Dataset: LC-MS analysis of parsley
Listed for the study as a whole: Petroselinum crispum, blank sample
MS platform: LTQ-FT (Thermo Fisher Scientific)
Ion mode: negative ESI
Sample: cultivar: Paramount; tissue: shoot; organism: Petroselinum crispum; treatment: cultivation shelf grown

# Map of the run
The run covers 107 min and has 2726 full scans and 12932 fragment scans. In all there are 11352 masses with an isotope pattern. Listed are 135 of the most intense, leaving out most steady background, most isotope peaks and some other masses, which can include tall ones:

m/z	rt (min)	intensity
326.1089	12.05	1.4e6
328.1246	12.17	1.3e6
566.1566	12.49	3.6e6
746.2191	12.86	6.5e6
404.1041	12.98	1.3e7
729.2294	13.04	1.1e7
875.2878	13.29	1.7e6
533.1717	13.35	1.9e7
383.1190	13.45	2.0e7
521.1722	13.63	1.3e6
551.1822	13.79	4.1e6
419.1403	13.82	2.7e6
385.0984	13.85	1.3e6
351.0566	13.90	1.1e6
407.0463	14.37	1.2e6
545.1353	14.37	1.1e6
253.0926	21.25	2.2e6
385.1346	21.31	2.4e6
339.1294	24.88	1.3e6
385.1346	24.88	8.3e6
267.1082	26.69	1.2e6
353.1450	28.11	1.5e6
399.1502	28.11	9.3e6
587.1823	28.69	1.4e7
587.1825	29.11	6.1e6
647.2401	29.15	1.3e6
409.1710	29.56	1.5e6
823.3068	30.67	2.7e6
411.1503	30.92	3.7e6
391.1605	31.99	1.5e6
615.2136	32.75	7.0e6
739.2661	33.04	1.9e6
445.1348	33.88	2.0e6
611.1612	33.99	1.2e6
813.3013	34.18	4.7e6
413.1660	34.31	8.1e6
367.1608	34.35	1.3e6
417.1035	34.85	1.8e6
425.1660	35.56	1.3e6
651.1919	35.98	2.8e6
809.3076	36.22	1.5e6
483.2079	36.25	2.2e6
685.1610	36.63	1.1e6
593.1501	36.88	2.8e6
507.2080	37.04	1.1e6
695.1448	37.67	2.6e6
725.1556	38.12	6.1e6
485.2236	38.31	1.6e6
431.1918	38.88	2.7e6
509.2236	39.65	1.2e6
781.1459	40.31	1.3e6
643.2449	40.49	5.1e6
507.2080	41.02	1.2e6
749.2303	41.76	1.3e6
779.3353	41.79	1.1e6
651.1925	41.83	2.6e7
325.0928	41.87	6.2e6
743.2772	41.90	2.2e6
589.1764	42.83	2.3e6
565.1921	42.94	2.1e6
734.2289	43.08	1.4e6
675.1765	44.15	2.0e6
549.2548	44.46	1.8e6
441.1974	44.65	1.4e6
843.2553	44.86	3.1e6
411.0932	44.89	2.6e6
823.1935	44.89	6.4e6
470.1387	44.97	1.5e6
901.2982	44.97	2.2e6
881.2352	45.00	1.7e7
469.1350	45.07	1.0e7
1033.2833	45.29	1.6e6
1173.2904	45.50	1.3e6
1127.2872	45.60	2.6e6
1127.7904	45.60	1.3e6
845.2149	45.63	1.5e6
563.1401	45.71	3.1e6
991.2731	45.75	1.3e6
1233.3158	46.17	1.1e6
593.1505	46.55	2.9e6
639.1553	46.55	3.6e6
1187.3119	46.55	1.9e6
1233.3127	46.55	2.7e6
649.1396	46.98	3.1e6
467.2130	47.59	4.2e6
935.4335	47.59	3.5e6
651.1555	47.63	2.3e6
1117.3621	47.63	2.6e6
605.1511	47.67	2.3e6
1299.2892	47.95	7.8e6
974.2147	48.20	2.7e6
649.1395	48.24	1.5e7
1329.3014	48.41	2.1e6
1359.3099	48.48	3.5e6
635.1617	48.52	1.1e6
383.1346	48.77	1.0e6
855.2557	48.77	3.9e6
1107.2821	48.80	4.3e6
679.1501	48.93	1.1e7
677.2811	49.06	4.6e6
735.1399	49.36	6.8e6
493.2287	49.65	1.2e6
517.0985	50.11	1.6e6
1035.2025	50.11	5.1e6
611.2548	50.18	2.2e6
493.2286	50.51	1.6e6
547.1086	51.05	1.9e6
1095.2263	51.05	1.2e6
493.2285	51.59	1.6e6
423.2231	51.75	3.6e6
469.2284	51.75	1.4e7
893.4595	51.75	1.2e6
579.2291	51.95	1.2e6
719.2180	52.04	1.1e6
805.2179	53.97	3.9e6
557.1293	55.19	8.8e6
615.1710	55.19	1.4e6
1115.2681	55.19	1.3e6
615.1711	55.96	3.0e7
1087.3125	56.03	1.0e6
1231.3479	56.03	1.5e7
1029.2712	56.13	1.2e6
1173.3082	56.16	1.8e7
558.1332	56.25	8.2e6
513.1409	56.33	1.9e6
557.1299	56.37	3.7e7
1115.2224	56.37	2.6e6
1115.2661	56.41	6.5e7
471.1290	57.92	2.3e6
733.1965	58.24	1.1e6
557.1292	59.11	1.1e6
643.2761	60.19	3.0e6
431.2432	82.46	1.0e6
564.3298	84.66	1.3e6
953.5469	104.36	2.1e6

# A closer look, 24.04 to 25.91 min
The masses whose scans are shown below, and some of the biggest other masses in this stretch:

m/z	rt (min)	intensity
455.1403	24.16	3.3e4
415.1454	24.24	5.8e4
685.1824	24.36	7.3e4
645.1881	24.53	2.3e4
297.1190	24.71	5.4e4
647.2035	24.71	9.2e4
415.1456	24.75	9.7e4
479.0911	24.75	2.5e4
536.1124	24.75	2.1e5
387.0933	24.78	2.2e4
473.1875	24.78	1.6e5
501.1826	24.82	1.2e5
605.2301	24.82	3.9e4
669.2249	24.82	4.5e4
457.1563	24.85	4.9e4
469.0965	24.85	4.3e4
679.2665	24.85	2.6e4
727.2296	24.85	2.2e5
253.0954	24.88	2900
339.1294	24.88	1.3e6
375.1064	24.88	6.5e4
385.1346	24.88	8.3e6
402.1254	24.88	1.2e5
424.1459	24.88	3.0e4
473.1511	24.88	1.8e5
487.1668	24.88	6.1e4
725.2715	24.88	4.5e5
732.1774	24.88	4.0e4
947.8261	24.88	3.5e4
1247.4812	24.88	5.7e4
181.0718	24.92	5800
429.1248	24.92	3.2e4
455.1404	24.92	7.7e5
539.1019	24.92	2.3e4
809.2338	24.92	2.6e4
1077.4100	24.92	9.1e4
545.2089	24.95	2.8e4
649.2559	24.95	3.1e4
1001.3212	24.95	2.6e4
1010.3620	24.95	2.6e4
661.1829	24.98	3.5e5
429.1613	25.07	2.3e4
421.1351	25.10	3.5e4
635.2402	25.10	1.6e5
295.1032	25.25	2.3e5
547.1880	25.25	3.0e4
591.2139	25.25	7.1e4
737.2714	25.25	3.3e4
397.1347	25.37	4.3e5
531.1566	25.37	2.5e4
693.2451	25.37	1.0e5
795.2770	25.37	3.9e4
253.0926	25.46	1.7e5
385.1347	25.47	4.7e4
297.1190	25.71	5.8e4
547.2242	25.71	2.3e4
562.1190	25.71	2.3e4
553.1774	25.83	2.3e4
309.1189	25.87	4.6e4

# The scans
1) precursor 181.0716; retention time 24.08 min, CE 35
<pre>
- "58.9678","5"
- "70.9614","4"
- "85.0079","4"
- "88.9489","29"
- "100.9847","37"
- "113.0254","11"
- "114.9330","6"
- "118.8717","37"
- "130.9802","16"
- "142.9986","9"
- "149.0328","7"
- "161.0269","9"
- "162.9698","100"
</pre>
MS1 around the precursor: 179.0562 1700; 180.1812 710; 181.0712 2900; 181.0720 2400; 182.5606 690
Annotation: Tentative composition C6H13O6-. Much of the strong signal is not assigned to this ion.

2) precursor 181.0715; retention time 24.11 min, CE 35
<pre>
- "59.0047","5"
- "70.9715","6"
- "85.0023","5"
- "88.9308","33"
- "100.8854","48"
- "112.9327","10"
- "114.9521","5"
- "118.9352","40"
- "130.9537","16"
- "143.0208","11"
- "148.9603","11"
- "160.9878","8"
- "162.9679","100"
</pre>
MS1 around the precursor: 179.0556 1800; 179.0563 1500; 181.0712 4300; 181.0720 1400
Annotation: Tentative composition C6H13O6-. Much of the strong signal is not assigned to this ion.

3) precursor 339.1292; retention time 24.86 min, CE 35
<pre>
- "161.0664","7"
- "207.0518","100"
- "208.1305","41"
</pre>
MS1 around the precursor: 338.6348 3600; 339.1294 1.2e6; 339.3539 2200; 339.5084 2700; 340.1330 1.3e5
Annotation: Tentative composition C13H23O10-. A better scan would help confirm this. Confidence 0.83.
Peak formulas, by exact mass:
m/z 207.0518 C7H11O7-

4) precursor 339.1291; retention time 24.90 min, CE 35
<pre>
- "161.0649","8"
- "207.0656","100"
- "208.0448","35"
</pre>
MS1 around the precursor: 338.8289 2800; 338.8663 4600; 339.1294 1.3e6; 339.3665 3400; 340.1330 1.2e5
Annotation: Tentative composition C13H23O10-. A better scan would help confirm this. Confidence 0.83.
Peak formulas, by exact mass:
m/z 207.0656 C11H11O4-

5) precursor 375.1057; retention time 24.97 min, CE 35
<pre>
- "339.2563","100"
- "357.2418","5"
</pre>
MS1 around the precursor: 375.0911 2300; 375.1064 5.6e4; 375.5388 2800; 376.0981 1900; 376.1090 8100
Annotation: Appears at about the same time as scan 3, and the two masses fit one molecule, C13H24O10, as [M-H]- there and [M+Cl]- here. So this ion is probably C13H24ClO10-.

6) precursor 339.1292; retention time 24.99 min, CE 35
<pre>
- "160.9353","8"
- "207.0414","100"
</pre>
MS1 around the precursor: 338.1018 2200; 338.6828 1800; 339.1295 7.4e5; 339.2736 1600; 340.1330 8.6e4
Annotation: Tentative composition C13H23O10-. A better scan would help confirm this. Much of the strong signal is not assigned to this ion.

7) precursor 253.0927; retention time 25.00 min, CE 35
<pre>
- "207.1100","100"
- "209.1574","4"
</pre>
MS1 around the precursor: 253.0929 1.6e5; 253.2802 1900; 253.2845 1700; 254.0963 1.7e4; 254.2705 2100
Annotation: Tentative composition C9H17O8-. Much of the strong signal is not assigned to this ion.

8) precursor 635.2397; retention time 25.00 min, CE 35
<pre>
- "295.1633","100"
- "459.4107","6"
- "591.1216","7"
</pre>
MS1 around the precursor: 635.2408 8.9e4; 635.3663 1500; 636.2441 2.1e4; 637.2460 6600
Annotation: Formula candidates: C37H35N2O8- 0.34.

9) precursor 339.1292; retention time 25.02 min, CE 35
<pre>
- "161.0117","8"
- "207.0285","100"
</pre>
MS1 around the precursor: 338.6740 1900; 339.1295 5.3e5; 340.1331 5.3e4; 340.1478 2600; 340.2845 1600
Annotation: Tentative composition C13H23O10-. A better scan would help confirm this.

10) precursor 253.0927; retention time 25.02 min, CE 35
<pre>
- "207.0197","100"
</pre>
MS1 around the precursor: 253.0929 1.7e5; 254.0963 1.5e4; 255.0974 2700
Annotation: Tentative composition C9H17O8-. Much of the strong signal is not assigned to this ion.

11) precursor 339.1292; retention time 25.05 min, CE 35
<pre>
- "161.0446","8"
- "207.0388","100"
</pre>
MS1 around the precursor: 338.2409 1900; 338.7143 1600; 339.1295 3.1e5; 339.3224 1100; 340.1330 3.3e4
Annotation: Tentative composition C13H23O10-. A better scan would help confirm this. Much of the strong signal is not assigned to this ion.

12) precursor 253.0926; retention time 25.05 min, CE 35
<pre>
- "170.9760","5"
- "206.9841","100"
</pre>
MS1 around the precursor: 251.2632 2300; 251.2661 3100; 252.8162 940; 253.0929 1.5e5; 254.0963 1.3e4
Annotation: Tentative composition C9H17O8-. Much of the strong signal is not assigned to this ion.

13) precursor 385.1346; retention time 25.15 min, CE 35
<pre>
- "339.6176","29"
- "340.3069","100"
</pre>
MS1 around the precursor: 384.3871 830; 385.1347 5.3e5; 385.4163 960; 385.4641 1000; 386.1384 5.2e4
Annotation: This mass peaks at the same time as that of scan 3, and the two masses fit one molecule, C13H24O10, as [M-H]- there and [M+HCOO]- here. So this ion is probably C14H25O12-.

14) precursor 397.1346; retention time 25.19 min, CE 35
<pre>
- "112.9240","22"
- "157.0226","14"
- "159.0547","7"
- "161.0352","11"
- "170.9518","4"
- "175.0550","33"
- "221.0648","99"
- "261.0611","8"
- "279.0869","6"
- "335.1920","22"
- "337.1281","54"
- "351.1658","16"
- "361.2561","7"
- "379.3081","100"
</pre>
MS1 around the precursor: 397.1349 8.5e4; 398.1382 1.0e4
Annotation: Tentative composition C15H25O12-. Much of the strong signal is not assigned to this ion.

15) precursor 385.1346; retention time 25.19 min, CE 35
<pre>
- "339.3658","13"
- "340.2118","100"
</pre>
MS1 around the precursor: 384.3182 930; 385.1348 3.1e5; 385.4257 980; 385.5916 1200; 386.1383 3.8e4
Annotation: This mass peaks at the same time as that of scan 3, and the two masses fit one molecule, C13H24O10, as [M-H]- there and [M+HCOO]- here. So this ion is probably C14H25O12-.

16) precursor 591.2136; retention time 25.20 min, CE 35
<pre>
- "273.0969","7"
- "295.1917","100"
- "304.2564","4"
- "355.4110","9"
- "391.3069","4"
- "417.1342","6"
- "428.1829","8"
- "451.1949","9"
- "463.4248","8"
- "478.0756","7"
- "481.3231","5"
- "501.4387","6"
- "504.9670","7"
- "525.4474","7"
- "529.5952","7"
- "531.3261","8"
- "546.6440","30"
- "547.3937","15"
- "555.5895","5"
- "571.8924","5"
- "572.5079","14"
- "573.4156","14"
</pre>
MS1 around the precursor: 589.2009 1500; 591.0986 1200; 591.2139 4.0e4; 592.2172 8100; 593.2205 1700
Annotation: Formula candidates: C35H31N2O7- 0.18.

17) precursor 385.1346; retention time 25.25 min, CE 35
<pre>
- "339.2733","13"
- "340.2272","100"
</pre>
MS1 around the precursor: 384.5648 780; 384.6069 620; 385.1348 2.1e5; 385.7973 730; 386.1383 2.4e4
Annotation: This mass peaks at the same time as that of scan 3, and the two masses fit one molecule, C13H24O10, as [M-H]- there and [M+HCOO]- here. The ion is then C14H25O12-.

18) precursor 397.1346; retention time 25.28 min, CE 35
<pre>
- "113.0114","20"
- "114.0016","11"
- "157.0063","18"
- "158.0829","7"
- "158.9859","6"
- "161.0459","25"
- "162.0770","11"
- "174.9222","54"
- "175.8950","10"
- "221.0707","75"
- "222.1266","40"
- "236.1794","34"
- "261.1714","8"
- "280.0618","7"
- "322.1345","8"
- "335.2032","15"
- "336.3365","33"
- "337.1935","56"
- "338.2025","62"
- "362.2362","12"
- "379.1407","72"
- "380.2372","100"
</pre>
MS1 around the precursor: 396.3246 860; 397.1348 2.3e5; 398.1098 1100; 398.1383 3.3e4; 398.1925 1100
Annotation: Tentative composition C15H25O12-. Much of the strong signal is not assigned to this ion.

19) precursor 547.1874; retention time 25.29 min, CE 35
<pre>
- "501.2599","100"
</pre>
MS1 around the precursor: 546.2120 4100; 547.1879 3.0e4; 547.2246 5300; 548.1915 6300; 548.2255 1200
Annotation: Tentative composition C20H35O17-. Much of the strong signal is not assigned to this ion.

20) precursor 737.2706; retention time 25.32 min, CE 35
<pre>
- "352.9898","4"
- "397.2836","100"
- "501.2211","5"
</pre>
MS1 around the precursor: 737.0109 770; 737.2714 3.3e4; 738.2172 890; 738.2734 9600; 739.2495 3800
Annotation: Formula candidates: C41H41N2O11- 0.22.

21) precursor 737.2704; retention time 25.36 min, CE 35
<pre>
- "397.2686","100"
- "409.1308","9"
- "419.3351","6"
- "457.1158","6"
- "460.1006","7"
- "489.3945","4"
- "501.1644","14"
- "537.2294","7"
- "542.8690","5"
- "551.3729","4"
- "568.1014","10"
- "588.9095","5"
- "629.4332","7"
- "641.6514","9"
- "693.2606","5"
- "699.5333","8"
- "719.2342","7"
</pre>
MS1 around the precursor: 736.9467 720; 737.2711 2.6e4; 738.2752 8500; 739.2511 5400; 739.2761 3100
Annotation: Formula candidates: C41H41N2O11- 0.21.

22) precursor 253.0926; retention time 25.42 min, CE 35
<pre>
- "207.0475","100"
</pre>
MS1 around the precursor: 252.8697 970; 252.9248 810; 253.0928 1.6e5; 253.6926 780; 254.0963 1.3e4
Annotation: Tentative composition C9H17O8-. A better scan would help confirm this. Much of the strong signal is not assigned to this ion.

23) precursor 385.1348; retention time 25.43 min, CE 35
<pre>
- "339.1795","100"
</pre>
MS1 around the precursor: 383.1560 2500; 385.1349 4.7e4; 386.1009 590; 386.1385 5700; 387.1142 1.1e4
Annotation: Composition C14H25O12-; not identified further. This ion alone may not settle the call. Much of the strong signal is not assigned to this ion.

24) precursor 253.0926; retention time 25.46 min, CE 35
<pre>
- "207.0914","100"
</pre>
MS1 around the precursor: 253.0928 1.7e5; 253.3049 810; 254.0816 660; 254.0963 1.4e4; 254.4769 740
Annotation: Tentative composition C9H17O8-. Much of the strong signal is not assigned to this ion.

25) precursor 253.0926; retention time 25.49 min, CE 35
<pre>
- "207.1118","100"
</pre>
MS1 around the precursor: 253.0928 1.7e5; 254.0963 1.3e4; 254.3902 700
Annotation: Tentative composition C9H17O8-. A better scan would help confirm this. Much of the strong signal is not assigned to this ion.

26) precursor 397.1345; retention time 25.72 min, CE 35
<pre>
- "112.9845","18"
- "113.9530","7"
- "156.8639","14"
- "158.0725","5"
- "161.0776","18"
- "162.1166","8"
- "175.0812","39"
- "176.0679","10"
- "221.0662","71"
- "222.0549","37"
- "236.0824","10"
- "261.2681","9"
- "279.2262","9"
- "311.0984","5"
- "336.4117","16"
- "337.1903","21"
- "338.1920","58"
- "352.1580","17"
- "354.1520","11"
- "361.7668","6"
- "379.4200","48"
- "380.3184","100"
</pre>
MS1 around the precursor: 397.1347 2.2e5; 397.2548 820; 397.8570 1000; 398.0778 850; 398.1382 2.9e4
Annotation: Tentative composition C15H25O12-. Much of the strong signal is not assigned to this ion.

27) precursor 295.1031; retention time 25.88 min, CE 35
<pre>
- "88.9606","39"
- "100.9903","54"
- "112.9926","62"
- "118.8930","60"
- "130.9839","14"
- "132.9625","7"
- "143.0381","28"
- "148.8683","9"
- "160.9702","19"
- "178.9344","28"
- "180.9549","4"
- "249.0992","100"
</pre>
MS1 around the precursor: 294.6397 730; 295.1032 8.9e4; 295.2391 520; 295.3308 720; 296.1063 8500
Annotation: Tentative composition C11H19O9-. Much of the strong signal is not assigned to this ion.

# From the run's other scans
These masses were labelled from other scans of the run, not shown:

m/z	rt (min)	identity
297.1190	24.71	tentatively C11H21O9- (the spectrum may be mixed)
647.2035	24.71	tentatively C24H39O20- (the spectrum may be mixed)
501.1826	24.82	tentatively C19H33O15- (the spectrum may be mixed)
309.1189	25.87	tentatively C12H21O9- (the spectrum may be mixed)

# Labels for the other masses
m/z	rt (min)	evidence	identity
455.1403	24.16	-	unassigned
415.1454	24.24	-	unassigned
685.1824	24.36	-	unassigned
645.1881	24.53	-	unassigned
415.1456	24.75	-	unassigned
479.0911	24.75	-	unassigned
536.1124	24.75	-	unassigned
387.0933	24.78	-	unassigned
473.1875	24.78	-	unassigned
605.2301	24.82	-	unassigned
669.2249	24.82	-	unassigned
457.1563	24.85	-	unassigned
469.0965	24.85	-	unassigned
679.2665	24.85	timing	probably [2M-H]- of the molecule that gives 385.1346 (tentatively C13H24O10)
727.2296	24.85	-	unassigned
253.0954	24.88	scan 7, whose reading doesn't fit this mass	unassigned
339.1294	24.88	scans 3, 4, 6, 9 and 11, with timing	probably [M-H]- of the molecule that gives 385.1346 (tentatively C13H24O10)
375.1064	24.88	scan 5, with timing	probably [M+Cl]- of the molecule that gives 385.1346 (tentatively C13H24O10)
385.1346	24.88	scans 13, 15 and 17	tentatively C14H25O12- (the spectrum may be mixed), which with 339.1294, 375.1064, 402.1254 and 679.2665 fits [M+HCOO]- of C13H24O10
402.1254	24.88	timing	probably [M+NO3]- of the molecule that gives 385.1346 (tentatively C13H24O10)
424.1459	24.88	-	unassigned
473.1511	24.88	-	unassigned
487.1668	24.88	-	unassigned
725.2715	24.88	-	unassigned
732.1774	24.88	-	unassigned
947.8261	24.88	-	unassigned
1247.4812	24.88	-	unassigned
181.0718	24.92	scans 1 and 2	tentatively C6H13O6- (the spectrum may be mixed)
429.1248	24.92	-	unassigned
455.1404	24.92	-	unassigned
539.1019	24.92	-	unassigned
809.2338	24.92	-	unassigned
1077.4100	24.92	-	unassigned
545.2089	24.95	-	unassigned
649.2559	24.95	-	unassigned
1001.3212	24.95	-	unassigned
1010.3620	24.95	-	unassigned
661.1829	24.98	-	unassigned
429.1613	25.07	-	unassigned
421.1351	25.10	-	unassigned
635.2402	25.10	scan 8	unassigned
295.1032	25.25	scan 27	tentatively C11H19O9- (the spectrum may be mixed)
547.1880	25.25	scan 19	tentatively C20H35O17- (the spectrum may be mixed)
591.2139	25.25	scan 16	unassigned
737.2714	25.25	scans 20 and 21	unassigned
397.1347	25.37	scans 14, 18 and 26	tentatively C15H25O12- (the spectrum may be mixed)
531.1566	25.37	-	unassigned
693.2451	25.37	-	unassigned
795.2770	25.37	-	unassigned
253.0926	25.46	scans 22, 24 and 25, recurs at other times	tentatively C9H17O8- (the spectrum may be mixed) (perhaps background, or a peak's tail)
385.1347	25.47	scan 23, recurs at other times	probably C14H25O12- (the spectrum may be mixed) (perhaps background, or a peak's tail)
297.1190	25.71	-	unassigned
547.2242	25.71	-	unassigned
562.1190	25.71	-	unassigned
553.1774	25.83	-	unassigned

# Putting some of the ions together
- At 24.88 min, 5 masses probably come from one molecule, C13H24O10: 385.1346 [M+HCOO]-, 339.1294 [M-H]-, 375.1064 [M+Cl]-, 402.1254 [M+NO3]- and 679.2665 [2M-H]-.